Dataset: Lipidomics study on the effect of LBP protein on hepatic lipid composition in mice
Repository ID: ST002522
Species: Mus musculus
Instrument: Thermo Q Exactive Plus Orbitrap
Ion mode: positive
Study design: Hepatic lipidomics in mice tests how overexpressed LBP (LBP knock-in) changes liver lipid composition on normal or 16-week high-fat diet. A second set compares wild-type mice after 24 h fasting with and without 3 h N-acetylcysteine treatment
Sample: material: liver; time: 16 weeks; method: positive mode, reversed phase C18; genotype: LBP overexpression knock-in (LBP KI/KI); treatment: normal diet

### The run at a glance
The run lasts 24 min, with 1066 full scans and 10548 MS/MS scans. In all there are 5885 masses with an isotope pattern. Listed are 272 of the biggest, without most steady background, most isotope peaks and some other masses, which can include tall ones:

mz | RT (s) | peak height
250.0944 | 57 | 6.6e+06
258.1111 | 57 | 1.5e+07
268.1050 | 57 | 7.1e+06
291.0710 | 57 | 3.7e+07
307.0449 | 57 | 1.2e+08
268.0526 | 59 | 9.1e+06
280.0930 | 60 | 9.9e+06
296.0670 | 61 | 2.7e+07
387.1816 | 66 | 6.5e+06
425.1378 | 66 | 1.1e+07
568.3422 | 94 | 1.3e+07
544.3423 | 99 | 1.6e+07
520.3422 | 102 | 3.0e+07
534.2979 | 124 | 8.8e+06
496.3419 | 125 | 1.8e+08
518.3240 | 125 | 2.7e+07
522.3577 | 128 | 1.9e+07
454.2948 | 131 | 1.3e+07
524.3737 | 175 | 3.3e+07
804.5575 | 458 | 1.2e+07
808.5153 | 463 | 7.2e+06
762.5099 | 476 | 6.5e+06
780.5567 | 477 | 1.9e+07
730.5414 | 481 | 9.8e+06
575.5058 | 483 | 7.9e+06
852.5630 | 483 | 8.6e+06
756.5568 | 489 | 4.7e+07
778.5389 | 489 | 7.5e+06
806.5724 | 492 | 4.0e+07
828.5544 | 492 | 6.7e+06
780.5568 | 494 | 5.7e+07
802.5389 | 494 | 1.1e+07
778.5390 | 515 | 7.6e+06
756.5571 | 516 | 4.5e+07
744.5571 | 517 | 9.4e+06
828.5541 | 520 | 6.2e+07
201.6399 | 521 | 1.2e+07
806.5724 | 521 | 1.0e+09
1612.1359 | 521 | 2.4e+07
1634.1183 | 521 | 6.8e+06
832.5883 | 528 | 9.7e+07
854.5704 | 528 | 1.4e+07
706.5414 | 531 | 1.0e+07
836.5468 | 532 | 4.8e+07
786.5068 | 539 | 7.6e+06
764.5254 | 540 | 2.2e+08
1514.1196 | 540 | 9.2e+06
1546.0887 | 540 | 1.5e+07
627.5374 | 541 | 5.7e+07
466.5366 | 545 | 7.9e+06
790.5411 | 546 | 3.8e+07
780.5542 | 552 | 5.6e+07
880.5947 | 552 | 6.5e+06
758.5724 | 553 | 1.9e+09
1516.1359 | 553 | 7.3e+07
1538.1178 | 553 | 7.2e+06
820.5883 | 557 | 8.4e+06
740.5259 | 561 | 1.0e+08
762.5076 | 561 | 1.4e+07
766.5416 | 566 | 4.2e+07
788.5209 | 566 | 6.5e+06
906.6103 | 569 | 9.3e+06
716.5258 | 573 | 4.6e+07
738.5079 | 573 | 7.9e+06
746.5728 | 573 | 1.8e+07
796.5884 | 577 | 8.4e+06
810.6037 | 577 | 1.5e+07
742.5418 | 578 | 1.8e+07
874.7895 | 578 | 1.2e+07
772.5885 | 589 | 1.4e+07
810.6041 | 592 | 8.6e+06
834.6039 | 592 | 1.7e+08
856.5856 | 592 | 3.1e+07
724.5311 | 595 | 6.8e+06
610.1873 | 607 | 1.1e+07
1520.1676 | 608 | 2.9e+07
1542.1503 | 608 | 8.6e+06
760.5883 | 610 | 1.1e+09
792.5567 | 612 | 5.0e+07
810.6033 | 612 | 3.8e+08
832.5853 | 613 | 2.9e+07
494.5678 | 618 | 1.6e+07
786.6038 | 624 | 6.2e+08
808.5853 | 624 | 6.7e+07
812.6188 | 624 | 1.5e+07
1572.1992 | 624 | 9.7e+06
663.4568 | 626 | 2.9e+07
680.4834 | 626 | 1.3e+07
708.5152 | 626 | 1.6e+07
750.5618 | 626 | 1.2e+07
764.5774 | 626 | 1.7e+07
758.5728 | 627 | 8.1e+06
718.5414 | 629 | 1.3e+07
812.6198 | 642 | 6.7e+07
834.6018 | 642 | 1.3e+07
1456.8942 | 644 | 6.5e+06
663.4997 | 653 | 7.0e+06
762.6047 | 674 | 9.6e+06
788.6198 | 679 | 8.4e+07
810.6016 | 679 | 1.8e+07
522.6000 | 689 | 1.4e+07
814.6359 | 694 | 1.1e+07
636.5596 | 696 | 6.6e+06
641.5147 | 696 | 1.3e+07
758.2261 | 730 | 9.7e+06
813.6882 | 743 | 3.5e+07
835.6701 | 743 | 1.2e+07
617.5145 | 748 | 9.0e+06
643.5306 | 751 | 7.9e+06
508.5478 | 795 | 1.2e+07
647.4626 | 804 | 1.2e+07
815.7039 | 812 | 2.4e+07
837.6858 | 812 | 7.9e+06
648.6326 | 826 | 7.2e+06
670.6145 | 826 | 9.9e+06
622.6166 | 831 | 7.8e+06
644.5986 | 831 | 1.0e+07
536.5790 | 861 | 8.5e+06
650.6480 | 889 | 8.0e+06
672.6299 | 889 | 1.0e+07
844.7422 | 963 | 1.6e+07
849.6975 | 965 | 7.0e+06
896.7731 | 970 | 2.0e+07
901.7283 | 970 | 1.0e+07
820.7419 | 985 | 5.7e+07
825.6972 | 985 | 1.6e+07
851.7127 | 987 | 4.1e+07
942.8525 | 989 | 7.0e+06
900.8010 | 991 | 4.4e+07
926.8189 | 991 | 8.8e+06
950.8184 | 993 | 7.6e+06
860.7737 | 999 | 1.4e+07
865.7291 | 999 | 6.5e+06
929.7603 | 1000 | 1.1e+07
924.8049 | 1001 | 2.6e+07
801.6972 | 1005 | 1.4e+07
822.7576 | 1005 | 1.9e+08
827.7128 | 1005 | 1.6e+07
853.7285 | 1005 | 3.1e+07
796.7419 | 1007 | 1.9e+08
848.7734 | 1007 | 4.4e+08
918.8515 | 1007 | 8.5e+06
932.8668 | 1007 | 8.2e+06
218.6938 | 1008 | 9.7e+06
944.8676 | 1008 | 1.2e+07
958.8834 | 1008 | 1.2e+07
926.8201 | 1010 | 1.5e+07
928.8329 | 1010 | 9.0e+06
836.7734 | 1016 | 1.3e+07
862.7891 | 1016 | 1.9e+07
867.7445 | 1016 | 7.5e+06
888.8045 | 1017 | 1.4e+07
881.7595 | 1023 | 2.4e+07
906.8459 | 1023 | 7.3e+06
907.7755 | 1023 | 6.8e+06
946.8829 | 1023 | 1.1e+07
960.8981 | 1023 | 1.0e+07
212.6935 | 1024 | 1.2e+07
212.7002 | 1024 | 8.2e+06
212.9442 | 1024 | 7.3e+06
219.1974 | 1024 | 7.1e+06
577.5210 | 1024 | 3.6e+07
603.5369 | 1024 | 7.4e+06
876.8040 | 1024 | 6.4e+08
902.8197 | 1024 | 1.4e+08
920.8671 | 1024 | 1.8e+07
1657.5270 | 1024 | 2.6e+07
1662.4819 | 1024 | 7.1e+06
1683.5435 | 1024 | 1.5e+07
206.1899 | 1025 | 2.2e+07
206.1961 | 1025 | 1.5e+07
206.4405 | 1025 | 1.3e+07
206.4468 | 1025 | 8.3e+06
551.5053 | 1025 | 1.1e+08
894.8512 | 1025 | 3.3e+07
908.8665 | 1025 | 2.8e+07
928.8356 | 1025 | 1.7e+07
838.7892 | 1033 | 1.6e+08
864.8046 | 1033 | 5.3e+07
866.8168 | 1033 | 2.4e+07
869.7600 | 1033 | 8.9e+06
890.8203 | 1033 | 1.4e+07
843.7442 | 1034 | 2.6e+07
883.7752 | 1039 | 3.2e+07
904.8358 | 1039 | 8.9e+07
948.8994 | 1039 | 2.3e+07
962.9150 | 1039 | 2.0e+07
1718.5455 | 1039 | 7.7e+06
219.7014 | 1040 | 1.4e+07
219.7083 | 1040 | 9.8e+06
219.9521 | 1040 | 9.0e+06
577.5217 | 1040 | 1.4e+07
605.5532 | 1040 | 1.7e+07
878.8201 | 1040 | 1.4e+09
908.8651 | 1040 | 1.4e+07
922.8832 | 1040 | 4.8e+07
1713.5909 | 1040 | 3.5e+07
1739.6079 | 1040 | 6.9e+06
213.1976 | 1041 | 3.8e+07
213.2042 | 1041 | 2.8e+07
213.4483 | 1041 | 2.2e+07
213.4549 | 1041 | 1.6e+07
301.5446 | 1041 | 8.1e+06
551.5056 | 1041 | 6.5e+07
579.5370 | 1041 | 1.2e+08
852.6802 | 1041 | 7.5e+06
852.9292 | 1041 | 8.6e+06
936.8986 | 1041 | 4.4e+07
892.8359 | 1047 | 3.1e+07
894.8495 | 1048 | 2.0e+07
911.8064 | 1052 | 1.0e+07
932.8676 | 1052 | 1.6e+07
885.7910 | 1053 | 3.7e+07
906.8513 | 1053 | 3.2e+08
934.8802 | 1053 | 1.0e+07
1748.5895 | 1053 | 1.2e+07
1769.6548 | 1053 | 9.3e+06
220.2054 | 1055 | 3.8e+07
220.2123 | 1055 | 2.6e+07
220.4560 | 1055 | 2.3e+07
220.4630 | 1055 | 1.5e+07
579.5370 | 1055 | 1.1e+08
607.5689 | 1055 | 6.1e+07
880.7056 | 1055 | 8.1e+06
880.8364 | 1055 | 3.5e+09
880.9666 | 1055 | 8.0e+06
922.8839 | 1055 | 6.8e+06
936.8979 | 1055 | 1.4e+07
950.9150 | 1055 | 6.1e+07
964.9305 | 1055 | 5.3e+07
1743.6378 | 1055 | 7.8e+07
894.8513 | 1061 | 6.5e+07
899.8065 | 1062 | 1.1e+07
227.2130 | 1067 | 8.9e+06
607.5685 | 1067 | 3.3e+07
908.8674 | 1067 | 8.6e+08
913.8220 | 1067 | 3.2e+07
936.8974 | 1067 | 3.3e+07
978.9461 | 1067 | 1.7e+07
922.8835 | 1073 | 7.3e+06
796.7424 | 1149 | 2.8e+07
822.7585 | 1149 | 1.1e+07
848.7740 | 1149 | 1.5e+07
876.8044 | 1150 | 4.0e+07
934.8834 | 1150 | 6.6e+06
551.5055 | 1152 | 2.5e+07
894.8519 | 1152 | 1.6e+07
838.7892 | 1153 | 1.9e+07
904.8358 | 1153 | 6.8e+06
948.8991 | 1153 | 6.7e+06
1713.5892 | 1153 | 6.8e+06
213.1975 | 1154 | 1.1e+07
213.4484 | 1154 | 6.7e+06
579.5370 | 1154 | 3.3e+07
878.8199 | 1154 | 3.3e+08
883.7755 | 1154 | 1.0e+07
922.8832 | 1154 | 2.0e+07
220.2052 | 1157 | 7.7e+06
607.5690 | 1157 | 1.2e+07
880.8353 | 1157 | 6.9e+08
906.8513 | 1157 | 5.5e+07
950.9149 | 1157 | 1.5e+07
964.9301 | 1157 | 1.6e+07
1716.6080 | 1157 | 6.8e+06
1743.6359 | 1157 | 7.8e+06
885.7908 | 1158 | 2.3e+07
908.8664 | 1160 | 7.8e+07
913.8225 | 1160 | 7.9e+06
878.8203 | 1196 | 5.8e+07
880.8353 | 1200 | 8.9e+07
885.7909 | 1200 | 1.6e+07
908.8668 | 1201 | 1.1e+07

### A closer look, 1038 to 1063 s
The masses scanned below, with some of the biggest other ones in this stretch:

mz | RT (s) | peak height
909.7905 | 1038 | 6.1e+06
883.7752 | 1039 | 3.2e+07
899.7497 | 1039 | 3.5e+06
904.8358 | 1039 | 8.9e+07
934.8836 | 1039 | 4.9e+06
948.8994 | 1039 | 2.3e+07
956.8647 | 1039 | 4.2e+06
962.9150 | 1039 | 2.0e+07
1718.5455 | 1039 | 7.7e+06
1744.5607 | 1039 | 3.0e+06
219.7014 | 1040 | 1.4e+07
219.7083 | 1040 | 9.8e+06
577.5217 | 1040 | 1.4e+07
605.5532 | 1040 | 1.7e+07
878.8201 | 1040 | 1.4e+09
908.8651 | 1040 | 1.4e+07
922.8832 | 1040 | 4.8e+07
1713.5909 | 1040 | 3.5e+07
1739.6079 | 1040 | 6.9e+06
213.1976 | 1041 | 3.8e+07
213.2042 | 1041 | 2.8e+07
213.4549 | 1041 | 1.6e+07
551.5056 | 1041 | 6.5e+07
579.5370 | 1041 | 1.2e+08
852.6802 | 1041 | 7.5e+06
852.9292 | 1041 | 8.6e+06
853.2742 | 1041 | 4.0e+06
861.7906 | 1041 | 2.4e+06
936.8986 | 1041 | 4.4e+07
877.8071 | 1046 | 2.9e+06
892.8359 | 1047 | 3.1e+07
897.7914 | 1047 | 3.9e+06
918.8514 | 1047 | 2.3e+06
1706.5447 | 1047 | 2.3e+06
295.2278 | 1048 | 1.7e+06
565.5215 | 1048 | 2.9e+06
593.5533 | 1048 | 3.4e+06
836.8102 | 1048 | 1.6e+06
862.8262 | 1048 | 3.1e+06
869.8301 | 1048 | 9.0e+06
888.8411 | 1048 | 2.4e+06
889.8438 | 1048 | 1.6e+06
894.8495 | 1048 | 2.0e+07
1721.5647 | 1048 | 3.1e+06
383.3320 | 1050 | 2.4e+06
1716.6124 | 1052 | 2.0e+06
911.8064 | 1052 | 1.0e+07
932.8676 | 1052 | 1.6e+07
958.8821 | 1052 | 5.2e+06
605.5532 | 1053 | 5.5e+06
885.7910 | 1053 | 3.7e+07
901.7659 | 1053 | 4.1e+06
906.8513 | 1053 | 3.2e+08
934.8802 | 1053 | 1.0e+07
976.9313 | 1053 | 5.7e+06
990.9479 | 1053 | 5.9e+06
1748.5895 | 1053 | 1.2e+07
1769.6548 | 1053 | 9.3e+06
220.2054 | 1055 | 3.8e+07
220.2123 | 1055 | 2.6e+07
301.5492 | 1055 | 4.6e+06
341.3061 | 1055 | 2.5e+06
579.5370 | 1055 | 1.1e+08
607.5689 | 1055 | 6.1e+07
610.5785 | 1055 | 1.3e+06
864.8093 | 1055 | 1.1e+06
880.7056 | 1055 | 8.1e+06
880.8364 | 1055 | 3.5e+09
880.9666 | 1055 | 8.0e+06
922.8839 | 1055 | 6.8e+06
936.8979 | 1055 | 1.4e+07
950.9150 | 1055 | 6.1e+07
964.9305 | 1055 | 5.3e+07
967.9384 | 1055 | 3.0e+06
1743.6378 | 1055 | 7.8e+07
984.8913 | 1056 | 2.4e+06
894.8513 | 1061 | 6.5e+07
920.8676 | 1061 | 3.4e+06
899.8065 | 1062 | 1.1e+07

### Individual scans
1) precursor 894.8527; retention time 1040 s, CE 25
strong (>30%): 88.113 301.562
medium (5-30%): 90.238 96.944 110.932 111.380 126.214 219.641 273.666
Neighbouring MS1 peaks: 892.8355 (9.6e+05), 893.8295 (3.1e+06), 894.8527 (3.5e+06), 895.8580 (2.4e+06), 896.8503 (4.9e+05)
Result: Composition C56H112NO6+; not identified further. Some main peaks are unassigned, so the spectrum may be mixed.

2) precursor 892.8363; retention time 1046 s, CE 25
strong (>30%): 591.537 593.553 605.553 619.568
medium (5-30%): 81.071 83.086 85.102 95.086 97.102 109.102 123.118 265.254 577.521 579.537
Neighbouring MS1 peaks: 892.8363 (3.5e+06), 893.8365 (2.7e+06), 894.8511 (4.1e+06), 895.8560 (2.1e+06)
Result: triacylglycerol; TG 53:1; C56H106O6; [M+NH4]+.
Annotated peaks:
- 81.071: C6H9+
- 83.086: C6H11+
- 85.102: C6H13+
- 95.086: C7H11+
- 97.102: C7H13+
- 109.102: C8H13+
- 123.118: C9H15+
- 577.521: C37H69O4+

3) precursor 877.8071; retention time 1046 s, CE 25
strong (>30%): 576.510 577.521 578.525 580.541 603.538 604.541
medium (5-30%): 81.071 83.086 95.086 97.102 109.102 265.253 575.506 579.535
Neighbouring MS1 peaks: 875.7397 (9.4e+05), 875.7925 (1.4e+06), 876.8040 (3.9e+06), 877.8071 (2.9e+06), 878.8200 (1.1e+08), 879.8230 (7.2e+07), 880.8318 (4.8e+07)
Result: Tentative composition C55H106NO6+. What was isolated is the M+1 isotope of that ion.

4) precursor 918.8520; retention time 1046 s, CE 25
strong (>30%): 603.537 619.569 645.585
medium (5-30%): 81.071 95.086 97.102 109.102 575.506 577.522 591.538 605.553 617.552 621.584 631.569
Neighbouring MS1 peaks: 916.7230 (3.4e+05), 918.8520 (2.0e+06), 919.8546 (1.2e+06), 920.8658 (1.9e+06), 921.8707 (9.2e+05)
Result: [M+NH4]+ of TG 55:2, C58H108O6 (rule-based lipid annotation). Only the total of carbons and double bonds is known.
Annotated peaks:
- 81.071: C6H9+
- 95.086: C7H11+
- 97.102: C7H13+
- 109.102: C8H13+
- 575.506: C37H67O4+
- 577.522: C37H69O4+
- 591.538: C38H71O4+
- 603.537: C39H71O4+
- 605.553: C39H73O4+
- 631.569: C41H75O4+
- 645.585: C42H77O4+

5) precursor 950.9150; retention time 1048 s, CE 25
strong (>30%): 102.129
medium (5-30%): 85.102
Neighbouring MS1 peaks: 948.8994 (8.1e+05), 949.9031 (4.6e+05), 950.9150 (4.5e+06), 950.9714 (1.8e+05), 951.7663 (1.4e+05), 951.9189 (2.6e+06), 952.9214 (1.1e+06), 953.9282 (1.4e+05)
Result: Tentative composition C60H120NO6+.
Annotated peaks:
- 85.102: C6H13+

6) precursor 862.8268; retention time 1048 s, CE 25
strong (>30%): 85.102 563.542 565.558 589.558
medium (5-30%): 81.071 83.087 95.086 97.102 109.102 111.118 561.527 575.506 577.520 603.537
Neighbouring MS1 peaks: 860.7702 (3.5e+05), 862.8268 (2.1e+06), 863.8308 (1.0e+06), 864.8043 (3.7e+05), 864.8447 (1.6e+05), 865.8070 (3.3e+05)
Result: Tentative composition C55H108NO5+.
Annotated peaks:
- 81.071: C6H9+
- 83.087: C6H11+
- 85.102: C6H13+
- 95.086: C7H11+
- 97.102: C7H13+
- 109.102: C8H13+
- 111.118: C8H15+
- 561.527: C37H69O3+
- 563.542: C37H71O3+
- 565.558: C37H73O3+
- 589.558: C39H73O3+

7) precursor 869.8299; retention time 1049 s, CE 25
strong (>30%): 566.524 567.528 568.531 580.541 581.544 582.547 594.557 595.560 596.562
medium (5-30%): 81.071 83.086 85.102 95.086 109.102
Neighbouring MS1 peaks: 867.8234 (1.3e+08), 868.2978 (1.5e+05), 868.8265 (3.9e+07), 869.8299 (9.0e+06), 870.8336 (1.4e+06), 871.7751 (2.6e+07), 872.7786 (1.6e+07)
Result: Low-mass fragments fit 109.102 C8H13+, 95.086 C7H11+, 85.102 C6H13+, 83.086 C6H11+, 81.071 C6H9+.

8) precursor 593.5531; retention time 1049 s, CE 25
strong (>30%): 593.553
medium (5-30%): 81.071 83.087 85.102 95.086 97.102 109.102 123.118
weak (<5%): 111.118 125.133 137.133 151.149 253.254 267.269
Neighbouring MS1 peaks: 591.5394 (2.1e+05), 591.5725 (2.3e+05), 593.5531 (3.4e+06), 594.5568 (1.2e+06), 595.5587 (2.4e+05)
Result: Composition C38H73O4+; not identified further. Class: Glycerolipids.
Annotated peaks:
- 81.071: C6H9+
- 83.087: C6H11+
- 85.102: C6H13+
- 95.086: C7H11+
- 97.102: C7H13+
- 109.102: C8H13+
- 111.118: C8H15+
- 123.118: C9H15+
- 125.133: C9H17+
- 137.133: C10H17+
- 151.149: C11H19+
- 593.553: C38H73O4+ (precursor)

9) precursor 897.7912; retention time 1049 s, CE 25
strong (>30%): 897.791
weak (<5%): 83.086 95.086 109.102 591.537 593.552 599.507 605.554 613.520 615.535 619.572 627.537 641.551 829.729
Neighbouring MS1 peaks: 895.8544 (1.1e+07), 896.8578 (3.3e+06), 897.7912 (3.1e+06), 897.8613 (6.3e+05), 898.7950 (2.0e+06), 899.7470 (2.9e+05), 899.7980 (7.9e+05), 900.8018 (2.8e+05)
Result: Appears at about the same time as scan 2, and the two masses fit one molecule, C56H106O6, as [M+NH4]+ there and [M+Na]+ here. So this ion is probably C56H106NaO6+.
Annotated peaks:
- 83.086: C6H11+
- 95.086: C7H11+
- 109.102: C8H13+
- 591.537: C36H72NaO4+
- 593.552: C36H74NaO4+
- 599.507: C37H68NaO4+
- 613.520: C38H70NaO4+
- 615.535: C38H72NaO4+
- 619.572: C40H75O4+
- 627.537: C39H72NaO4+
- 641.551: C40H74NaO4+
- 897.791: C56H106NaO6+ (precursor)

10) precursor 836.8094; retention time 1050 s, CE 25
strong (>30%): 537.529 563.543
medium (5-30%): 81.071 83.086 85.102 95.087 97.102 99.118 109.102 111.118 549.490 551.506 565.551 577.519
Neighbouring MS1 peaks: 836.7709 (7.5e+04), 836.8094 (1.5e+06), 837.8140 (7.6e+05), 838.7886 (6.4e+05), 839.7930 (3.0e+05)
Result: Likely formula C53H102O5 ([M+NH4]+, ion C53H106NO5+).
Annotated peaks:
- 81.071: C6H9+
- 83.086: C6H11+
- 85.102: C6H13+
- 95.087: C7H11+
- 97.102: C7H13+
- 99.118: C7H15+
- 109.102: C8H13+
- 111.118: C8H15+
- 537.529: C35H69O3+
- 551.506: C35H67O4+
- 563.543: C37H71O3+

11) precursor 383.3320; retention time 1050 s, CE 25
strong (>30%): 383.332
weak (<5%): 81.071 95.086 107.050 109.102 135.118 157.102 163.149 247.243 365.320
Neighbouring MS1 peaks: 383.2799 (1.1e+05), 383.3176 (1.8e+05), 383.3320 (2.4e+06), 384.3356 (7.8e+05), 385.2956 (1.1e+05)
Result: Tentatively 3,5-cholestadien-7-one, CC(C)CCCC(C)C1CCC2C3C(=O)C=C4C=CCCC4(C)C3CCC12C (C27H42O, [M+H]+).
Annotated peaks:
- 81.071: C6H9+
- 95.086: C7H11+
- 107.050: C7H7O+
- 109.102: C8H13+
- 135.118: C10H15+
- 157.102: C12H13+
- 163.149: C12H19+
- 247.243: C18H31+
- 383.332: C27H43O+ (precursor)
Possible structures (probability):
- 0.51 3,5-cholestadien-7-one, CC(C)CCCC(C)C1CCC2C3C(=O)C=C4C=CCCC4(C)C3CCC12C as [M+H]+
- 0.13 CC(C)CCCC(C)C1CCC2C3=CC=C4CC(=O)CCC4(C)C3CCC21C as [M+H]+
- 0.04 7-Oxocholesterol, CC(C)CCCC(C)C1CCC2C3C(=O)C=C4CC(O)CCC4(C)C3CCC12C as [M+H-H2O]+
- 0.04 CC(C)CCCC(C)C1CCC2C3C(C=O)=C4C=CCCC4(C)C3CCC12C as [M+H]+
- 0.28 something else

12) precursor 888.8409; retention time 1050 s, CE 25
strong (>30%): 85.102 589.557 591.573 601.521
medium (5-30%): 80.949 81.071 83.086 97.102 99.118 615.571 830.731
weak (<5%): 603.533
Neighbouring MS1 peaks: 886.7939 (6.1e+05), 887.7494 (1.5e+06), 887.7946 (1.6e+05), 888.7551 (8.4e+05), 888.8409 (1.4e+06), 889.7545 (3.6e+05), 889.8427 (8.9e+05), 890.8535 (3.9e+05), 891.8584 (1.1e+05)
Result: Composition C57H110NO5+; not identified further.

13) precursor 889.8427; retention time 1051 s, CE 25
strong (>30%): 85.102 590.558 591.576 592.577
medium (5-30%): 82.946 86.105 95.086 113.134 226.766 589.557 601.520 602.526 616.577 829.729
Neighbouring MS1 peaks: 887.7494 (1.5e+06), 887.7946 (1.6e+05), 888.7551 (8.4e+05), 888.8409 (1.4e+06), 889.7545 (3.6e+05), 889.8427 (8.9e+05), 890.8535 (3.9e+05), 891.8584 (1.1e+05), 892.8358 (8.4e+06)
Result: Composition C57H110NO5+; not identified further. What was isolated is the M+1 isotope of that ion.

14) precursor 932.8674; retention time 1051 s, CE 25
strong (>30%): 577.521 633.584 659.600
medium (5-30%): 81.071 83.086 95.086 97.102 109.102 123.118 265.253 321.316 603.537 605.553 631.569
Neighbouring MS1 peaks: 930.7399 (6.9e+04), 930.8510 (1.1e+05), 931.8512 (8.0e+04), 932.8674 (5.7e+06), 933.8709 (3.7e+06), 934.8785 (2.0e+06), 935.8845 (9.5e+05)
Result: Level 3: TG 56:2 | C59H110O6 | [M+NH4]+.
Annotated peaks:
- 81.071: C6H9+
- 83.086: C6H11+
- 95.086: C7H11+
- 97.102: C7H13+
- 109.102: C8H13+
- 123.118: C9H15+
- 605.553: C39H73O4+
- 631.569: C41H75O4+

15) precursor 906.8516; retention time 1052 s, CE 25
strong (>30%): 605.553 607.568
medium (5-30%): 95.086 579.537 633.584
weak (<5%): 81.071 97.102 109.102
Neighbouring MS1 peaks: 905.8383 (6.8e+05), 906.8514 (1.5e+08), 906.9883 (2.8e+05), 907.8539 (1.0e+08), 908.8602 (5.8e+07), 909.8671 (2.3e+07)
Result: [M+NH4]+ of TG 54:1, C57H108O6 (rule-based lipid annotation). Sum composition; the individual chains are not resolved.
Annotated peaks:
- 81.071: C6H9+
- 95.086: C7H11+
- 97.102: C7H13+
- 109.102: C8H13+
- 633.584: C41H77O4+

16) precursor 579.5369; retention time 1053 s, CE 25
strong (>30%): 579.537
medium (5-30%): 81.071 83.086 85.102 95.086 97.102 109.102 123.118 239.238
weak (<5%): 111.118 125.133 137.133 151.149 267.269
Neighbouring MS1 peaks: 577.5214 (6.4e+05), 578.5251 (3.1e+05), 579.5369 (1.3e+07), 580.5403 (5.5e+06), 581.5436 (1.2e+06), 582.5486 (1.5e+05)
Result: Composition C37H71O4+; not identified further. Class: Glycerolipids.
Annotated peaks:
- 81.071: C6H9+
- 83.086: C6H11+
- 85.102: C6H13+
- 95.086: C7H11+
- 97.102: C7H13+
- 109.102: C8H13+
- 111.118: C8H15+
- 123.118: C9H15+
- 125.133: C9H17+
- 137.133: C10H17+
- 151.149: C11H19+
- 239.238: C16H31O+
- 579.537: C37H71O4+ (precursor)

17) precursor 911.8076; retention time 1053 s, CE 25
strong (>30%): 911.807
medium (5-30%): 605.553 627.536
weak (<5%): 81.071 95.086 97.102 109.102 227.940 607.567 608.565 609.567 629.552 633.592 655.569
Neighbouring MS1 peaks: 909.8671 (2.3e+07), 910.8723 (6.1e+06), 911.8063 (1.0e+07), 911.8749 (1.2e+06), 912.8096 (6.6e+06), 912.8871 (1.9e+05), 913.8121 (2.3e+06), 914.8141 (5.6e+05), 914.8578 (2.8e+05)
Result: Comes out with scan 15, and together they fit one molecule, C57H108O6, as [M+NH4]+ there and [M+Na]+ here. That would make the ion C57H108NaO6+.
Annotated peaks:
- 81.071: C6H9+
- 95.086: C7H11+
- 97.102: C7H13+
- 109.102: C8H13+
- 607.567: C37H76NaO4+
- 627.536: C39H72NaO4+
- 629.552: C39H74NaO4+
- 655.569: C41H76NaO4+
- 911.807: C57H108NaO6+ (precursor)

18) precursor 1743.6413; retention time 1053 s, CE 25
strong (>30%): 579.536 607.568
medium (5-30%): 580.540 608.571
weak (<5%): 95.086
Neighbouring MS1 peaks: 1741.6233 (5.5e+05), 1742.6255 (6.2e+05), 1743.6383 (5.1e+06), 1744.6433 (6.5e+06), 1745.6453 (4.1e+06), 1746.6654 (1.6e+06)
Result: Composition C110H216NO12+; not identified further. Another ion of the same compound would help confirm this. Some main peaks are unassigned, so the spectrum may be mixed.

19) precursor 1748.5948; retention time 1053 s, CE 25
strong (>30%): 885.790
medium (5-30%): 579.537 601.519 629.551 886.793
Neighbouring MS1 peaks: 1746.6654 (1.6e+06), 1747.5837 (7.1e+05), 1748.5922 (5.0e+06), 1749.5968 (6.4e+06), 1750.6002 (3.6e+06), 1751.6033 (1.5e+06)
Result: Composition C110H212NaO12+; not identified further. Another ion of the same compound would help confirm this. Some main peaks are unassigned, so the spectrum may be mixed.

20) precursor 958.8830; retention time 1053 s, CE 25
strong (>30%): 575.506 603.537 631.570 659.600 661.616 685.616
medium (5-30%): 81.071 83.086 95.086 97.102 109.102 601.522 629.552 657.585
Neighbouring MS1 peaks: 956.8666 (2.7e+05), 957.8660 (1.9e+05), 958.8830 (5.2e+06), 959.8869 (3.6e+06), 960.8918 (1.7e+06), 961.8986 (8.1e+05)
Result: Tentative composition C61H116NO6+.
Annotated peaks:
- 81.071: C6H9+
- 83.086: C6H11+
- 95.086: C7H11+
- 97.102: C7H13+
- 109.102: C8H13+
- 601.522: C39H69O4+
- 631.570: C41H75O4+
- 657.585: C43H77O4+
- 659.600: C43H79O4+
- 661.616: C43H81O4+

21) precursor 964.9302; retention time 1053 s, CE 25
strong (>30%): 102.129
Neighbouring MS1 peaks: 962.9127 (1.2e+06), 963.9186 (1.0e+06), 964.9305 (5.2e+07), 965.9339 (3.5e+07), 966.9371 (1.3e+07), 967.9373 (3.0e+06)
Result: Tentative composition C61H122NO6+. A better scan would help confirm this.

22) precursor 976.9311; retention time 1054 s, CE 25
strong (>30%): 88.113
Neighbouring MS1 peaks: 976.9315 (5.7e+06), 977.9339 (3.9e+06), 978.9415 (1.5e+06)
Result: Tentative composition C62H122NO6+. A better scan would help confirm this.

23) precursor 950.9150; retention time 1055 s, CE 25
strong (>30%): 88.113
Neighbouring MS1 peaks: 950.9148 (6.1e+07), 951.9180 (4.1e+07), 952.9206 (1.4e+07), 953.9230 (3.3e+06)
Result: Tentative composition C60H120NO6+. A better scan would help confirm this.

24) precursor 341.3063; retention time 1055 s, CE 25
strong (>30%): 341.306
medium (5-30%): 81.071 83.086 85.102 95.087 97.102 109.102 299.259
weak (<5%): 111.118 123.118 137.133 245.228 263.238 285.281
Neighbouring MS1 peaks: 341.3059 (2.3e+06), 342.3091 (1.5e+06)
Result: Low-mass fragments fit 137.133 C10H17+, 123.118 C9H15+, 111.118 C8H15+, 109.102 C8H13+, 97.102 C7H13+, 95.087 C7H11+, 85.102 C6H13+, 83.086 C6H11+, 81.071 C6H9+.

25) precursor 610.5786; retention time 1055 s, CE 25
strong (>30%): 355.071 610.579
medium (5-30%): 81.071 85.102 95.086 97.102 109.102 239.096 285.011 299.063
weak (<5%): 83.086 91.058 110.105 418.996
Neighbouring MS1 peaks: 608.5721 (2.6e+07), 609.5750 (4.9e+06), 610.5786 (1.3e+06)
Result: Reads as siloxane background ion.

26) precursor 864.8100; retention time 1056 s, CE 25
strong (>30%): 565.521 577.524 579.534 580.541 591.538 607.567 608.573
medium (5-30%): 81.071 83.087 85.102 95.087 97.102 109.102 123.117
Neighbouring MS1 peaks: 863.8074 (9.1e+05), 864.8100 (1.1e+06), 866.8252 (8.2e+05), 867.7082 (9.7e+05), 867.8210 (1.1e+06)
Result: Low-mass fragments fit 123.117 C9H15+, 109.102 C8H13+, 97.102 C7H13+, 95.087 C7H11+, 85.102 C6H13+, 83.087 C6H11+, 81.071 C6H9+.

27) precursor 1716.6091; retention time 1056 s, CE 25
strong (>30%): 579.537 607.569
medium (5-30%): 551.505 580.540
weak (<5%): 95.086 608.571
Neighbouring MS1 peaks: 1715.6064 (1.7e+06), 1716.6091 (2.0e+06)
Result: Composition C110H212NaO10+; not identified further. Another ion of the same compound would help confirm this. Some main peaks are unassigned, so the spectrum may be mixed.

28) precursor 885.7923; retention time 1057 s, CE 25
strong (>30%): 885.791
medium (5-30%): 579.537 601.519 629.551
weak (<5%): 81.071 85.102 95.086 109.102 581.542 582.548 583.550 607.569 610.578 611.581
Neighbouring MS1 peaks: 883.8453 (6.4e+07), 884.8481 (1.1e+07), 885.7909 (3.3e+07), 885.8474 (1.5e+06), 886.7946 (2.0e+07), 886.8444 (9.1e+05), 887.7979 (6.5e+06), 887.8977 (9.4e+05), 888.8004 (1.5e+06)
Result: Tentative composition C55H106NaO6+.
Annotated peaks:
- 81.071: C6H9+
- 85.102: C6H13+
- 95.086: C7H11+
- 109.102: C8H13+
- 579.537: C35H72NaO4+
- 601.519: C37H70NaO4+
- 629.551: C39H74NaO4+
- 885.791: C55H106NaO6+ (precursor)

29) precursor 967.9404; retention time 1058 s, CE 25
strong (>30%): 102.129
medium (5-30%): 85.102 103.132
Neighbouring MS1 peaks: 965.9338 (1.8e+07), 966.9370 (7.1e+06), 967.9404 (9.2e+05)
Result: Tentative composition C60H123N2O6+. Another ion of the same compound would help confirm this.
Annotated peaks:
- 85.102: C6H13+
- 102.129: C6H16N+

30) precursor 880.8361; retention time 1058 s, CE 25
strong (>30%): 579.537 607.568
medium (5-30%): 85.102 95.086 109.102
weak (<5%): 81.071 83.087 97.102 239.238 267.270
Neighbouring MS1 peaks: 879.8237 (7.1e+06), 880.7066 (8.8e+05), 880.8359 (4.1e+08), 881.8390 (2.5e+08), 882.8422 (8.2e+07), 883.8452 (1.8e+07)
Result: Elutes with scan 28, and the two masses fit one molecule, C55H106O6, as [M+Na]+ there and [M+NH4]+ here. Level 3: TG 52:0 | C55H106O6 | [M+NH4]+. Only the total of carbons and double bonds is known.
Annotated peaks:
- 81.071: C6H9+
- 83.087: C6H11+
- 85.102: C6H13+
- 95.086: C7H11+
- 97.102: C7H13+
- 109.102: C8H13+
- 267.270: C18H35O+
- 579.537: C37H71O4+

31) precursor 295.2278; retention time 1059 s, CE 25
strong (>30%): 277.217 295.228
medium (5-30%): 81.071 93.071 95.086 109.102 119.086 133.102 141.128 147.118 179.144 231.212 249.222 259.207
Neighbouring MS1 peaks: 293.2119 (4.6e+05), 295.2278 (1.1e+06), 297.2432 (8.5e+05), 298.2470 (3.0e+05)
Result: Likely formula C18H30O3 ([M+H]+, ion C18H31O3+).

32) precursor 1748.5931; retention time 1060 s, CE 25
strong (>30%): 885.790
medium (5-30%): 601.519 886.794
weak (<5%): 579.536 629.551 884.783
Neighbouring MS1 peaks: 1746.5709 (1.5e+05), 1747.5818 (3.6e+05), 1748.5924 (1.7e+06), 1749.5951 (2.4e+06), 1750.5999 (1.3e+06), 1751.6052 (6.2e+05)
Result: Comes out with scan 30, and together they fit one molecule, C55H106O6, as [M+NH4]+ there and [2M+Na]+ here. That would make the ion C110H212NaO12+.

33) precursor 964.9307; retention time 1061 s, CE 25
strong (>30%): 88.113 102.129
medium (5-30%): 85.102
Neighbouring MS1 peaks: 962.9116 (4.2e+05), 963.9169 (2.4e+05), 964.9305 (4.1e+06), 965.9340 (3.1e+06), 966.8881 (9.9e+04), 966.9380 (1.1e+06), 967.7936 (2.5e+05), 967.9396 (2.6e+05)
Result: Tentative composition C61H122NO6+.
Annotated peaks:
- 85.102: C6H13+

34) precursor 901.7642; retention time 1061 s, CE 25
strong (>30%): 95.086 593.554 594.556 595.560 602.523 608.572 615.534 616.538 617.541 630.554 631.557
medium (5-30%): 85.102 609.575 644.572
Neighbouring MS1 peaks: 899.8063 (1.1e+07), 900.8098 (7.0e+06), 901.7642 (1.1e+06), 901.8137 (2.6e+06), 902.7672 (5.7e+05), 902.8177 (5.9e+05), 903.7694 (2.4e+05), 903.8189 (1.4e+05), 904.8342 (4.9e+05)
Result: Comes out with scan 30, and the two masses fit one molecule, C55H106O6, as [M+NH4]+ there and [M+K]+ here. So this ion is probably C55H106KO6+.

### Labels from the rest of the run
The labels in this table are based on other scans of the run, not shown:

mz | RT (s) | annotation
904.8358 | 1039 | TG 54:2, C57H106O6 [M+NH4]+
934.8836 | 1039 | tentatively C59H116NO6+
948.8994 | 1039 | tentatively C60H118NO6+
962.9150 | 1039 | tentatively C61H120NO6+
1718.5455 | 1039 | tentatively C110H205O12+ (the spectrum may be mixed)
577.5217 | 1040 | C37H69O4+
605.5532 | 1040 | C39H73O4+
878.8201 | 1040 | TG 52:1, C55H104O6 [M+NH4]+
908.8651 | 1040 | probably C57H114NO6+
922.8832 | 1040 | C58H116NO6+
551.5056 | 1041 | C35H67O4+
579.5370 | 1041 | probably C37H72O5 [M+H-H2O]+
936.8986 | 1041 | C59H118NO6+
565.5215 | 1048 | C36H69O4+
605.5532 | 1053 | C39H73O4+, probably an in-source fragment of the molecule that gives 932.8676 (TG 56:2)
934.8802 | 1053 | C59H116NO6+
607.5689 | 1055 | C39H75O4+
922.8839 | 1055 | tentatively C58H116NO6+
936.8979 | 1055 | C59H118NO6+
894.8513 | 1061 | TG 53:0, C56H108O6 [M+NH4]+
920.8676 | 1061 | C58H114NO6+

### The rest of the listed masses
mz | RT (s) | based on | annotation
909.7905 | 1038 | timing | probably [M+Na]+ of the molecule that gives 904.8358 (TG 54:2)
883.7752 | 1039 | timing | probably [M+Na]+ of the molecule that gives 878.8201 (TG 52:1)
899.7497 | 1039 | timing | probably [M+K]+ of the molecule that gives 878.8201 (TG 52:1)
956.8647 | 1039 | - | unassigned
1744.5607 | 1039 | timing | probably [2M+Na]+ of the molecule that gives 878.8201 (TG 52:1)
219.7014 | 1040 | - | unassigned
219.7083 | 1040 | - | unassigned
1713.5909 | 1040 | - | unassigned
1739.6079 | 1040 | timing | probably [2M+NH4]+ of the molecule that gives 878.8201 (TG 52:1)
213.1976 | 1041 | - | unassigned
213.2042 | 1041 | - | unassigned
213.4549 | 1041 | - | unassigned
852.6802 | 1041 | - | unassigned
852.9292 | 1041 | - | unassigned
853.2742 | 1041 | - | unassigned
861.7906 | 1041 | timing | probably [M+H]+ of the molecule that gives 878.8201 (TG 52:1)
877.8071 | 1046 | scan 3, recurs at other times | perhaps an isotope peak of C55H106NO6+ (perhaps background, or a peak's tail)
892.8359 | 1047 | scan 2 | TG 53:1, C56H106O6 [M+NH4]+
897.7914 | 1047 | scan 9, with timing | probably [M+Na]+ of the molecule that gives 892.8359 (TG 53:1)
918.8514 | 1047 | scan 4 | TG 55:2, C58H108O6 [M+NH4]+
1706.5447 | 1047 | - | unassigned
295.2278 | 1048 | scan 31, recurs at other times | probably C18H30O3 [M+H]+ (perhaps background, or a peak's tail)
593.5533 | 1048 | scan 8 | C38H73O4+
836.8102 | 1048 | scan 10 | probably C53H102O5 [M+NH4]+
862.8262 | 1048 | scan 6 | tentatively C55H108NO5+
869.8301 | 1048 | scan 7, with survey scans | probably an isotope peak of 866.8206
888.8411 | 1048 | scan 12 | probably C57H110NO5+
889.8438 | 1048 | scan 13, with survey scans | probably an isotope peak of 888.8411
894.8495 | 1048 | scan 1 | probably C56H112NO6+ (the spectrum may be mixed)
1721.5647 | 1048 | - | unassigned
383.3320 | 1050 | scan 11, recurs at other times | tentatively 3,5-cholestadien-7-one, C27H42O [M+H]+ (perhaps background, or a peak's tail)
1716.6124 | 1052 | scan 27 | probably C110H212NaO10+ (the spectrum may be mixed)
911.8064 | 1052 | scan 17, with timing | probably [M+Na]+ of the molecule that gives 906.8513 (TG 54:1)
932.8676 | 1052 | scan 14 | TG 56:2, C59H110O6 [M+NH4]+
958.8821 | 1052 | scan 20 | tentatively C61H116NO6+
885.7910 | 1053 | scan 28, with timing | probably [M+Na]+ of the molecule that gives 880.8364 (TG 52:0)
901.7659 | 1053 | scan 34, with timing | probably [M+K]+ of the molecule that gives 880.8364 (TG 52:0)
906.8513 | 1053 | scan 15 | TG 54:1, C57H108O6 [M+NH4]+
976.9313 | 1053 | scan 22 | tentatively C62H122NO6+
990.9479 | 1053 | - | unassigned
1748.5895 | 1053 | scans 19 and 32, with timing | probably [2M+Na]+ of the molecule that gives 880.8364 (TG 52:0)
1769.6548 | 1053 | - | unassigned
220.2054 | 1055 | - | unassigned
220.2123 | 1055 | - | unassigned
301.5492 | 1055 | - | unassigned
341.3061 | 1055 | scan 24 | unassigned
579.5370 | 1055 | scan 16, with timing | C37H71O4+, probably an in-source fragment of the molecule that gives 880.8364 (TG 52:0)
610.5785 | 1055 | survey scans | probably an isotope peak of 607.5689
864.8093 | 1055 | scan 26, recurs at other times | unassigned (perhaps background, or a peak's tail)
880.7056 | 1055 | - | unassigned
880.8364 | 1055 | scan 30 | TG 52:0, C55H106O6 [M+NH4]+
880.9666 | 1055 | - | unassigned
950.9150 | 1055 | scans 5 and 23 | tentatively C60H120NO6+
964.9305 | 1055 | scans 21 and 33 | tentatively C61H122NO6+
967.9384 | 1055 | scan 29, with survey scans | probably an isotope peak of 964.9305, and not the ion that its scan alone suggests
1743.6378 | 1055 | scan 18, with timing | probably [2M+NH4]+ of the molecule that gives 880.8364 (TG 52:0)
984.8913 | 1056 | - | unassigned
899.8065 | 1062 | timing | probably [M+Na]+ of the molecule that gives 894.8513 (TG 53:0)

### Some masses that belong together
- At 1039 s, 2 masses probably come from one molecule, TG 54:2 (C57H106O6): 904.8358 [M+NH4]+ and 909.7905 [M+Na]+.
- At 1040 s, 6 masses probably come from one molecule, TG 52:1 (C55H104O6): 878.8201 [M+NH4]+, 861.7906 [M+H]+, 883.7752 [M+Na]+, 899.7497 [M+K]+, 1744.5607 [2M+Na]+ and 1739.6079 [2M+NH4]+.
- At 1047 s, 2 masses probably come from one molecule, TG 53:1 (C56H106O6): 892.8359 [M+NH4]+ and 897.7914 [M+Na]+.
- At 1052 s, 2 masses probably come from one molecule, TG 56:2 (C59H110O6): 932.8676 [M+NH4]+ and 605.5532 fragment.
- At 1053 s, 2 masses probably come from one molecule, TG 54:1 (C57H108O6): 906.8513 [M+NH4]+ and 911.8064 [M+Na]+.
- At 1055 s, 6 masses probably come from one molecule, TG 52:0 (C55H106O6): 880.8364 [M+NH4]+, 885.7910 [M+Na]+, 901.7659 [M+K]+, 1748.5895 [2M+Na]+, 1743.6378 [2M+NH4]+ and 579.5370 fragment.
- At 1061 s, 2 masses probably come from one molecule, TG 53:0 (C56H108O6): 894.8513 [M+NH4]+ and 899.8065 [M+Na]+.